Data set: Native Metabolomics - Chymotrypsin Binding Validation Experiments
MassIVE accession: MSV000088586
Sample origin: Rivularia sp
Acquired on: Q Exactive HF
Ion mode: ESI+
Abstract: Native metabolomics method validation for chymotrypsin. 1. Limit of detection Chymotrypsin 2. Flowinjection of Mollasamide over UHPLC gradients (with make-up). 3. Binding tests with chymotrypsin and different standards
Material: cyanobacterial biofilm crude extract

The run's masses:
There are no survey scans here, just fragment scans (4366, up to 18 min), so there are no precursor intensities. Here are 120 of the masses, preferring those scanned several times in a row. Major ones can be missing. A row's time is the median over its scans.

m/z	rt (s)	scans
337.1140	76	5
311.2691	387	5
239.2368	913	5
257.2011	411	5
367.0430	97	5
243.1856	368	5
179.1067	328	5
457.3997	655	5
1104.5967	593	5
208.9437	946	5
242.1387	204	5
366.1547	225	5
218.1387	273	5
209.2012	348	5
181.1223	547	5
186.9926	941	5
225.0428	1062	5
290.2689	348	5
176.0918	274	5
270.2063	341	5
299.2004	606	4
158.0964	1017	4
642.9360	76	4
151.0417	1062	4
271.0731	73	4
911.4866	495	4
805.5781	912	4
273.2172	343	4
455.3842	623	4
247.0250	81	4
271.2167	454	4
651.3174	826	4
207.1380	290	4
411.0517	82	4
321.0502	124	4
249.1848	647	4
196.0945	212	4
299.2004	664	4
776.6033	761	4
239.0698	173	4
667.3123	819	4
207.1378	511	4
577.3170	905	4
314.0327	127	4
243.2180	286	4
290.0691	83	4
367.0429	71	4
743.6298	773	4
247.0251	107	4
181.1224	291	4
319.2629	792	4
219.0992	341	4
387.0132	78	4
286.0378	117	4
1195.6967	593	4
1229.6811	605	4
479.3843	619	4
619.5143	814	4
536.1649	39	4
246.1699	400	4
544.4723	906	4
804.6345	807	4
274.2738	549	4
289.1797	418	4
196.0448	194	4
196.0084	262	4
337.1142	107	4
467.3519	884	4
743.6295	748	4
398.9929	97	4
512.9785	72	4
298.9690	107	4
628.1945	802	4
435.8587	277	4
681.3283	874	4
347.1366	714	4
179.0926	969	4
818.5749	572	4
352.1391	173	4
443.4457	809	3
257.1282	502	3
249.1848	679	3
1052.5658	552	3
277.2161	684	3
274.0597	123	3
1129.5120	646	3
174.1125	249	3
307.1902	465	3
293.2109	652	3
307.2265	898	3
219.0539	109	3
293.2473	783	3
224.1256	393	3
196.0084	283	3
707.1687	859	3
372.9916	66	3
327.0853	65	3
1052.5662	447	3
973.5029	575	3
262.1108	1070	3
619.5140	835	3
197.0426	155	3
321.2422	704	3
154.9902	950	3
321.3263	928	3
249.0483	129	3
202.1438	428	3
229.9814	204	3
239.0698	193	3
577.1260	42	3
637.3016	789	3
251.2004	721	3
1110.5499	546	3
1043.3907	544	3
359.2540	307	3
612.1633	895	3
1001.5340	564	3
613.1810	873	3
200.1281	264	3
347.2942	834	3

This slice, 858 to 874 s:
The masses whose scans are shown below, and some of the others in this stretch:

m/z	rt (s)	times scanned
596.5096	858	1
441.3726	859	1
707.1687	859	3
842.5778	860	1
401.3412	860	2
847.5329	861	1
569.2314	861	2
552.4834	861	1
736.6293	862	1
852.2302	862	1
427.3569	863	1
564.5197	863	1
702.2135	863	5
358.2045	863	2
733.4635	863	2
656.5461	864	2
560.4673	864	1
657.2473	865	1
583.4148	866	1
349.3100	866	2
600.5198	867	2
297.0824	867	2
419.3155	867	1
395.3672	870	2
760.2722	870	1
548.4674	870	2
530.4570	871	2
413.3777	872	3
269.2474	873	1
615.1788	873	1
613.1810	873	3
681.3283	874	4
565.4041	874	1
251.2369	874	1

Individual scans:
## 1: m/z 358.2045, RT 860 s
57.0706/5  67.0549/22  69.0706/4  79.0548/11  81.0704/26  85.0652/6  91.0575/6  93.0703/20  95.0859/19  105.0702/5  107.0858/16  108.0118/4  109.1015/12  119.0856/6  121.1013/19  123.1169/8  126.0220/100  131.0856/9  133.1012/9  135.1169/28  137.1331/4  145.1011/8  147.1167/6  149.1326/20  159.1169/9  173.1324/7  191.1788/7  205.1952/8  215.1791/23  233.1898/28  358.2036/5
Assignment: A weak lead: FA 16:3 amide of taurine, C18H31NO4S, [M+H]+. (p = 0.77).
Fragment ions: 358.2036 precursor; 233.1898 C16H25O+ (loss of C2H7NO3S); 215.1791 C16H23+; 205.1952 C15H25+ (loss of C3H7NO4S); 173.1324 C13H17+; 159.1169 C12H15+; 149.1326 C11H17+; 147.1167 C11H15+; 145.1011 C11H13+; 137.1331 C10H17+; 135.1169 C10H15+; 133.1012 C10H13+; 131.0856 C10H11+; 126.0220 C2H8NO3S+; 123.1169 C9H15+; 121.1013 C9H13+; 119.0856 C9H11+; 109.1015 C8H13+; 108.0118 C2H6NO2S+; 107.0858 C8H11+; 105.0702 C8H9+; 95.0859 C7H11+; 93.0703 C7H9+; 91.0575 C4H11S+; 85.0652 C5H9O+; 81.0704 C6H9+; 79.0548 C6H7+; 69.0706 C5H9+; 67.0549 C5H7+; 57.0706 C4H9+

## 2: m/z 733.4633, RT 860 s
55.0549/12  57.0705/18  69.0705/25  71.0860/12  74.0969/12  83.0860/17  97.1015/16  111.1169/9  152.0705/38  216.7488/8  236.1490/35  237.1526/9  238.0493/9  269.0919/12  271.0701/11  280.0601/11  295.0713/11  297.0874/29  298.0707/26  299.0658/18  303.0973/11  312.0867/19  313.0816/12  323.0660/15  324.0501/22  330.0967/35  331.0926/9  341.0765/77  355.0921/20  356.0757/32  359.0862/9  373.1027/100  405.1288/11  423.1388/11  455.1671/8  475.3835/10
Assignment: Fragments with one fitting formula: 152.0705 C8H10NO2+, 111.1169 C8H15+, 97.1015 C7H13+, 83.0860 C6H11+, 74.0969 C4H12N+, 71.0860 C5H11+, 69.0705 C5H9+. No formula scored well. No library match.

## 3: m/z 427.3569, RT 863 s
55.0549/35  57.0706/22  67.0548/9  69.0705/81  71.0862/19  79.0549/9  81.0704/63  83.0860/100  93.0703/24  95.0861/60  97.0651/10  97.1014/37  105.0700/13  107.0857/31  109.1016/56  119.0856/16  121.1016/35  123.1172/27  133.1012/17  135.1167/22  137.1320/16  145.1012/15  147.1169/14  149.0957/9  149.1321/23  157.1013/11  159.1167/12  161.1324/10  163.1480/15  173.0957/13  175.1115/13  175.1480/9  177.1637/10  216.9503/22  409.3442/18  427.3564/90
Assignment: The ion is C29H47O2+. (p = 1.00). Class: Steroids and steroid derivatives.
Fragment ions: 427.3564 precursor; 177.1637 C13H21+; 175.1480 C13H19+; 175.1115 C12H15O+; 173.0957 C12H13O+; 163.1480 C12H19+; 161.1324 C12H17+; 159.1167 C12H15+; 157.1013 C12H13+; 149.1321 C11H17+; 149.0957 C10H13O+; 147.1169 C11H15+; 145.1012 C11H13+; 137.1320 C10H17+; 135.1167 C10H15+; 133.1012 C10H13+; 123.1172 C9H15+; 121.1016 C9H13+; 119.0856 C9H11+; 109.1016 C8H13+; 107.0857 C8H11+; 105.0700 C8H9+; 97.1014 C7H13+; 97.0651 C6H9O+; 95.0861 C7H11+; 93.0703 C7H9+; 83.0860 C6H11+; 81.0704 C6H9+; 79.0549 C6H7+; 71.0862 C5H11+; 69.0705 C5H9+; 67.0548 C5H7+; 57.0706 C4H9+; 55.0549 C4H7+

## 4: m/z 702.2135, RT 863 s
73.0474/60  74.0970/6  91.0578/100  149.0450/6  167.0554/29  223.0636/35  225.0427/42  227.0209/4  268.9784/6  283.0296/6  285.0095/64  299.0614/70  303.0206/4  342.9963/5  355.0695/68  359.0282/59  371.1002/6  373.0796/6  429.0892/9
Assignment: Likely siloxane background ion. (p = 0.95)

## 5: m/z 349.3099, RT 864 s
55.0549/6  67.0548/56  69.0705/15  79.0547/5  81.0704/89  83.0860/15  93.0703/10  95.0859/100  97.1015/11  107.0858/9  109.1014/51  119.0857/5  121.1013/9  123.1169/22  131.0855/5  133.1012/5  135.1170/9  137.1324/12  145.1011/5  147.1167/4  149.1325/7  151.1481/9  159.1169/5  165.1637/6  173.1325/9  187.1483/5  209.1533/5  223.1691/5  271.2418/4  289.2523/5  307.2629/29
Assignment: The ion is C23H41O2+. (p = 1.00).
Fragment ions: 271.2418 C20H31+; 223.1691 C14H23O2+ (loss of C9H18); 209.1533 C13H21O2+ (loss of C10H20); 187.1483 C14H19+; 173.1325 C13H17+; 165.1637 C12H21+ (loss of C11H20O2); 159.1169 C12H15+; 151.1481 C11H19+ (loss of C12H22O2); 149.1325 C11H17+; 147.1167 C11H15+; 145.1011 C11H13+; 137.1324 C10H17+; 135.1170 C10H15+; 133.1012 C10H13+; 131.0855 C10H11+; 123.1169 C9H15+; 121.1013 C9H13+; 119.0857 C9H11+; 109.1014 C8H13+; 107.0858 C8H11+; 97.1015 C7H13+; 95.0859 C7H11+; 93.0703 C7H9+; 83.0860 C6H11+; 81.0704 C6H9+; 79.0547 C6H7+; 69.0705 C5H9+; 67.0548 C5H7+; 55.0549 C4H7+

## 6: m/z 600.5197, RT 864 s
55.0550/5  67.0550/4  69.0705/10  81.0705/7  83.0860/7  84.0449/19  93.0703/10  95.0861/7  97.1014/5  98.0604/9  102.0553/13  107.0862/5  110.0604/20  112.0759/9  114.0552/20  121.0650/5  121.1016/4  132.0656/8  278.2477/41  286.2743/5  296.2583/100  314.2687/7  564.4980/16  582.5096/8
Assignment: Best ion formula, uncertain: C35H70NO6+. (p = 0.53).
Fragment ions: 582.5096 C35H68NO5+ (loss of H2O); 296.2583 C18H34NO2+; 286.2743 C17H36NO2+; 278.2477 C18H32NO+; 132.0656 C5H10NO3+; 121.1016 C9H13+; 121.0650 C8H9O+; 114.0552 C5H8NO2+; 112.0759 C6H10NO+; 110.0604 C6H8NO+; 107.0862 C8H11+; 102.0553 C4H8NO2+; 98.0604 C5H8NO+; 97.1014 C7H13+; 95.0861 C7H11+; 93.0703 C7H9+; 84.0449 C4H6NO+; 83.0860 C6H11+; 81.0705 C6H9+; 69.0705 C5H9+; 67.0550 C5H7+; 55.0550 C4H7+

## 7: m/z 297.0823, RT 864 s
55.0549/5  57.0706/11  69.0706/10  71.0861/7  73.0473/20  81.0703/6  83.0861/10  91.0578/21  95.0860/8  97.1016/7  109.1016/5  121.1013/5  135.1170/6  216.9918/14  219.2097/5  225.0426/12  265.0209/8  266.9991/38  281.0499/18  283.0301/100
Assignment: Fragments with one fitting formula: 95.0860 C7H11+, 83.0861 C6H11+, 81.0703 C6H9+, 71.0861 C5H11+. No formula scored well. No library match.

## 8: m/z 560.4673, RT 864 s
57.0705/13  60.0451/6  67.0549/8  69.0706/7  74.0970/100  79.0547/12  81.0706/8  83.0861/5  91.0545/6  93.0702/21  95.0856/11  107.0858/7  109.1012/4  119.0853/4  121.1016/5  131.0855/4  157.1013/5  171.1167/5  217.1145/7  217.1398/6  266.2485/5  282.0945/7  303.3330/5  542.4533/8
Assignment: Tentative formulas, best first: C35H62NO4+, score 0.94. The first would be C35H61NO4 as [M+H]+. Assuming C35H62NO4+: fragments: 266.2485 C17H32NO+, 171.1167 C13H15+, 157.1013 C12H13+, 131.0855 C10H11+, 121.1016 C9H13+, 119.0853 C9H11+, 109.1012 C8H13+, 107.0858 C8H11+, 95.0856 C7H11+, 93.0702 C7H9+, 91.0545 C7H7+, 83.0861 C6H11+, 81.0706 C6H9+, 79.0547 C6H7+, 74.0970 C4H12N+, 69.0706 C5H9+, 67.0549 C5H7+, 60.0451 C2H6NO+, 57.0705 C4H9+. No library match.

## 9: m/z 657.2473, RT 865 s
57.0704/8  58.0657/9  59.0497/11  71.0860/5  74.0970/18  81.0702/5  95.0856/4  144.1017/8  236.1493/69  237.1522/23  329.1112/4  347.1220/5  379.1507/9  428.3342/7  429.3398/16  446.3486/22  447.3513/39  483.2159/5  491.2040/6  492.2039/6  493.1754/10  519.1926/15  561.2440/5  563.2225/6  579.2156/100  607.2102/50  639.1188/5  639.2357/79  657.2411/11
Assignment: Fragments with one fitting formula: 74.0970 C4H12N+, 71.0860 C5H11+, 59.0497 C3H7O+, 58.0657 C3H8N+, 57.0704 C4H9+. No formula scored well. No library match.

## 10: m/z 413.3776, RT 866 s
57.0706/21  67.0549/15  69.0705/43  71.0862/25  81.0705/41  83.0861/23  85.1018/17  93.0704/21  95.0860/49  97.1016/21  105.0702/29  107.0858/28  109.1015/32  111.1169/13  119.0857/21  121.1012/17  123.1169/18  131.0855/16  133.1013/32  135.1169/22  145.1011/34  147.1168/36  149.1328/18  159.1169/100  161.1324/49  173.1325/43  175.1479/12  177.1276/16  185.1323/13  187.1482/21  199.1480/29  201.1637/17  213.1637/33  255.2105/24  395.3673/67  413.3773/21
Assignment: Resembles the [M+H-H2O]+ spectrum of 7alpha-Hydroxycholesterol (CC(C)CCCC(C)C1CCC2C3C(O)C=C4CC(O)CCC4(C)C3CCC12C, m/z 385.3465); the precursor differs by +C2H4. That gives C29H49O+.
Fragment ions: 413.3773 precursor; 395.3673 C29H47+ (loss of H2O); 255.2105 C19H27+ (loss of C10H22O); 213.1637 C16H21+; 201.1637 C15H21+; 199.1480 C15H19+; 187.1482 C14H19+; 185.1323 C14H17+; 177.1276 C12H17O+; 175.1479 C13H19+; 173.1325 C13H17+; 161.1324 C12H17+; 159.1169 C12H15+; 149.1328 C11H17+; 147.1168 C11H15+; 145.1011 C11H13+; 135.1169 C10H15+; 133.1013 C10H13+; 131.0855 C10H11+; 123.1169 C9H15+; 121.1012 C9H13+; 119.0857 C9H11+; 111.1169 C8H15+; 109.1015 C8H13+; 107.0858 C8H11+; 105.0702 C8H9+; 97.1016 C7H13+; 95.0860 C7H11+; 93.0704 C7H9+; 85.1018 C6H13+; 83.0861 C6H11+; 81.0705 C6H9+; 71.0862 C5H11+; 69.0705 C5H9+; 67.0549 C5H7+; 57.0706 C4H9+

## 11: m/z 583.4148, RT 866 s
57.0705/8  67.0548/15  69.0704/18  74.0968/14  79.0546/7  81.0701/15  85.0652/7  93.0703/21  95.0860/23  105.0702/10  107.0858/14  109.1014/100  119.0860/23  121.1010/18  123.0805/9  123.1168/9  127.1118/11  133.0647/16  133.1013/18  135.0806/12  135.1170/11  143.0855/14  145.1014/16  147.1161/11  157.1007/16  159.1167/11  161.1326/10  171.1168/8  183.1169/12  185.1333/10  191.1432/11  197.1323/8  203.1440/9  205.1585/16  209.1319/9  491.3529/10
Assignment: Likely formula C40H54O3 ([M+H]+, ion C40H55O3+). (p = 0.88). Class: Prenol lipids.
Fragment ions: 491.3529 C33H47O3+ (loss of C7H8); 205.1585 C14H21O+; 203.1440 C14H19O+; 197.1323 C15H17+; 191.1432 C13H19O+; 185.1333 C14H17+; 183.1169 C14H15+; 171.1168 C13H15+; 161.1326 C12H17+; 159.1167 C12H15+; 157.1007 C12H13+; 145.1014 C11H13+; 143.0855 C11H11+; 135.1170 C10H15+; 135.0806 C9H11O+; 133.1013 C10H13+; 133.0647 C9H9O+; 127.1118 C8H15O+; 123.1168 C9H15+; 123.0805 C8H11O+; 121.1010 C9H13+; 119.0860 C9H11+; 109.1014 C8H13+; 107.0858 C8H11+; 105.0702 C8H9+; 95.0860 C7H11+; 93.0703 C7H9+; 85.0652 C5H9O+; 81.0701 C6H9+; 79.0546 C6H7+; 69.0704 C5H9+; 67.0548 C5H7+; 57.0705 C4H9+
Possible structures for C40H54O3 [M+H]+ (probability): CC(C#CC1=C(C)CC(O)CC1(C)C)=CC=CC(C)=CC=CC=C(C)C=CC=C(C)C=CC(=O)C1(C)CC(O)CC1(C)C (in silico) 0.10; CC(C=CC=C(C)C=CC1=C(C)C(=O)CCC1(C)C)=CC=CC=C(C)C=CC=C(C)C=CC1C(C)C(=O)C(O)CC1(C)C 0.06; something else 0.84

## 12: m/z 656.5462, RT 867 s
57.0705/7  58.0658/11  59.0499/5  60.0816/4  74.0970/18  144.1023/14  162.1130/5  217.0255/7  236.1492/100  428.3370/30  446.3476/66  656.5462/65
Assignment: Lipid: DGTS 28:0 (C38H73NO7, [M+H]+).
Fragment ions: 656.5462 precursor; 446.3476 C24H48NO6+; 428.3370 C24H46NO5+; 236.1492 C10H22NO5+; 162.1130 C7H16NO3+; 144.1023 C7H14NO2+; 74.0970 C4H12N+; 59.0499 C3H7O+; 58.0658 C3H8N+; 57.0705 C4H9+

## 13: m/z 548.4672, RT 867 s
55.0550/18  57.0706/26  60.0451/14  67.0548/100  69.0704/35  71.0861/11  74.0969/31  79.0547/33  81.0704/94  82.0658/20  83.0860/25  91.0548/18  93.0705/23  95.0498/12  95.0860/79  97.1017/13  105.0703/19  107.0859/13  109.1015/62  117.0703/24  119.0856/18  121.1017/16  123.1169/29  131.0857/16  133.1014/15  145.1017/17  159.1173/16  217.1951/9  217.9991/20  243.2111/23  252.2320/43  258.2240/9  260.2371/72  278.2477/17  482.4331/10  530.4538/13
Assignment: A weak lead: Cer 34:4;O3, C34H61NO4, [M+H]+. (p = 0.79).
Fragment ions: 278.2477 C18H32NO+; 260.2371 C18H30N+; 252.2320 C16H30NO+; 243.2111 C18H27+; 217.1951 C16H25+; 159.1173 C12H15+; 145.1017 C11H13+; 133.1014 C10H13+; 131.0857 C10H11+; 123.1169 C9H15+; 121.1017 C9H13+; 119.0856 C9H11+; 117.0703 C9H9+; 109.1015 C8H13+; 107.0859 C8H11+; 105.0703 C8H9+; 97.1017 C7H13+; 95.0860 C7H11+; 95.0498 C6H7O+; 93.0705 C7H9+; 91.0548 C7H7+; 83.0860 C6H11+; 82.0658 C5H8N+; 81.0704 C6H9+; 79.0547 C6H7+; 74.0969 C4H12N+; 71.0861 C5H11+; 69.0704 C5H9+; 67.0548 C5H7+; 60.0451 C2H6NO+; 57.0706 C4H9+; 55.0550 C4H7+

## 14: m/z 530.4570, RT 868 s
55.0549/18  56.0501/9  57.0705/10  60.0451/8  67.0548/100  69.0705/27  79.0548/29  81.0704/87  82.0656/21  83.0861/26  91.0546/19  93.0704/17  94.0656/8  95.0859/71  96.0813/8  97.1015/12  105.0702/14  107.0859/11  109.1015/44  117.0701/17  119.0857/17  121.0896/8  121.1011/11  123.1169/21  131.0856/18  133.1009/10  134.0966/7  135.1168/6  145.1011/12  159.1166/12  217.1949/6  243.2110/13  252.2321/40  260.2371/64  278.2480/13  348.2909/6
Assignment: Appears at about the same time as scan 13, and together they fit one molecule, C34H61NO4, as [M+H]+ there and [M+H-H2O]+ here. So this ion is probably C34H60NO3+.
Fragment ions: 348.2909 C22H38NO2+ (loss of C12H22O); 278.2480 C18H32NO+; 260.2371 C18H30N+; 252.2321 C16H30NO+; 243.2110 C18H27+; 217.1949 C16H25+; 159.1166 C12H15+; 145.1011 C11H13+; 135.1168 C10H15+; 134.0966 C9H12N+; 133.1009 C10H13+; 131.0856 C10H11+; 123.1169 C9H15+; 121.1011 C9H13+; 119.0857 C9H11+; 117.0701 C9H9+; 109.1015 C8H13+; 107.0859 C8H11+; 105.0702 C8H9+; 97.1015 C7H13+; 96.0813 C6H10N+; 95.0859 C7H11+; 94.0656 C6H8N+; 93.0704 C7H9+; 91.0546 C7H7+; 83.0861 C6H11+; 82.0656 C5H8N+; 81.0704 C6H9+; 79.0548 C6H7+; 69.0705 C5H9+; 67.0548 C5H7+; 60.0451 C2H6NO+; 57.0705 C4H9+; 56.0501 C3H6N+; 55.0549 C4H7+

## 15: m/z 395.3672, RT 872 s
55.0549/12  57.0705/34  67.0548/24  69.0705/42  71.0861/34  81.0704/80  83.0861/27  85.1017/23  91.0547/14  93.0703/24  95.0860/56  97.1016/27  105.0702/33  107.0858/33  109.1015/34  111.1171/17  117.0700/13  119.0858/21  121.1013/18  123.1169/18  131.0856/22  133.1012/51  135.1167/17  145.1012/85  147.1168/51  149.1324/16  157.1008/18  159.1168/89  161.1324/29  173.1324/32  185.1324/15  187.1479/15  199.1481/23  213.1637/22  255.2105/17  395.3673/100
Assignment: Likely formula C29H50O2 ([M+H-2H2O]+, ion C29H47+). (p = 0.86). Class: Steroids and steroid derivatives.
Fragment ions: 395.3673 precursor; 255.2105 C19H27+ (loss of C10H20); 213.1637 C16H21+ (loss of C13H26); 199.1481 C15H19+ (loss of C14H28); 187.1479 C14H19+; 185.1324 C14H17+; 173.1324 C13H17+; 161.1324 C12H17+; 159.1168 C12H15+; 157.1008 C12H13+; 149.1324 C11H17+; 147.1168 C11H15+; 145.1012 C11H13+; 135.1167 C10H15+; 133.1012 C10H13+; 131.0856 C10H11+; 123.1169 C9H15+; 121.1013 C9H13+; 119.0858 C9H11+; 117.0700 C9H9+; 111.1171 C8H15+; 109.1015 C8H13+; 107.0858 C8H11+; 105.0702 C8H9+; 97.1016 C7H13+; 95.0860 C7H11+; 93.0703 C7H9+; 91.0547 C7H7+; 85.1017 C6H13+; 83.0861 C6H11+; 81.0704 C6H9+; 71.0861 C5H11+; 69.0705 C5H9+; 67.0548 C5H7+; 57.0705 C4H9+; 55.0549 C4H7+

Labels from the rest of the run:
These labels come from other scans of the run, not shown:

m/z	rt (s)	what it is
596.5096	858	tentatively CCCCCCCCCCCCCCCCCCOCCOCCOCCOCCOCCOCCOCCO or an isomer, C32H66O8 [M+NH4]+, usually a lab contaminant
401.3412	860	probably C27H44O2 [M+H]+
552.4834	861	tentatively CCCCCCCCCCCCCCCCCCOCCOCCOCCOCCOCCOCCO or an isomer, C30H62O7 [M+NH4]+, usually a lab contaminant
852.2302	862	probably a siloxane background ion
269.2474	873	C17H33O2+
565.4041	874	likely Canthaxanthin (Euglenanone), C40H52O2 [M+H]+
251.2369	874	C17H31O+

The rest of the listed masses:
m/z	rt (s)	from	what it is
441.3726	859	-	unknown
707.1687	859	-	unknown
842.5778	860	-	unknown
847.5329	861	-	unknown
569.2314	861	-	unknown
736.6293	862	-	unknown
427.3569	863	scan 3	C29H47O2+
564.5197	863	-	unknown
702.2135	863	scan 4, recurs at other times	probably a siloxane background ion (perhaps background, or a peak's tail)
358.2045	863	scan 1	tentatively FA 16:3 amide of taurine, C18H31NO4S [M+H]+
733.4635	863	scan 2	unknown
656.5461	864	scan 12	DGTS 28:0, C38H73NO7 [M+H]+
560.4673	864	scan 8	unknown
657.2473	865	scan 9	unknown
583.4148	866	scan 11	probably C40H54O3 [M+H]+
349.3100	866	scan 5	C23H41O2+
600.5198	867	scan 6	tentatively C35H70NO6+
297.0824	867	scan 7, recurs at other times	unknown (perhaps background, or a peak's tail)
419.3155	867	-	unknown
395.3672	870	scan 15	probably C29H50O2 [M+H-2H2O]+
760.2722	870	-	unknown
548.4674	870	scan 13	tentatively Cer 34:4;O3, C34H61NO4 [M+H]+
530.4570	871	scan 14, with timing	probably [M+H-H2O]+ of the molecule that gives 548.4674 (tentatively Cer 34:4;O3)
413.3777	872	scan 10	C29H49O+
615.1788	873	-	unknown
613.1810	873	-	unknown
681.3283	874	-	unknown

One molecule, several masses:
- At 870 s, 2 masses probably come from one molecule, tentatively Cer 34:4;O3 (C34H61NO4): 548.4674 [M+H]+ and 530.4570 [M+H-H2O]+.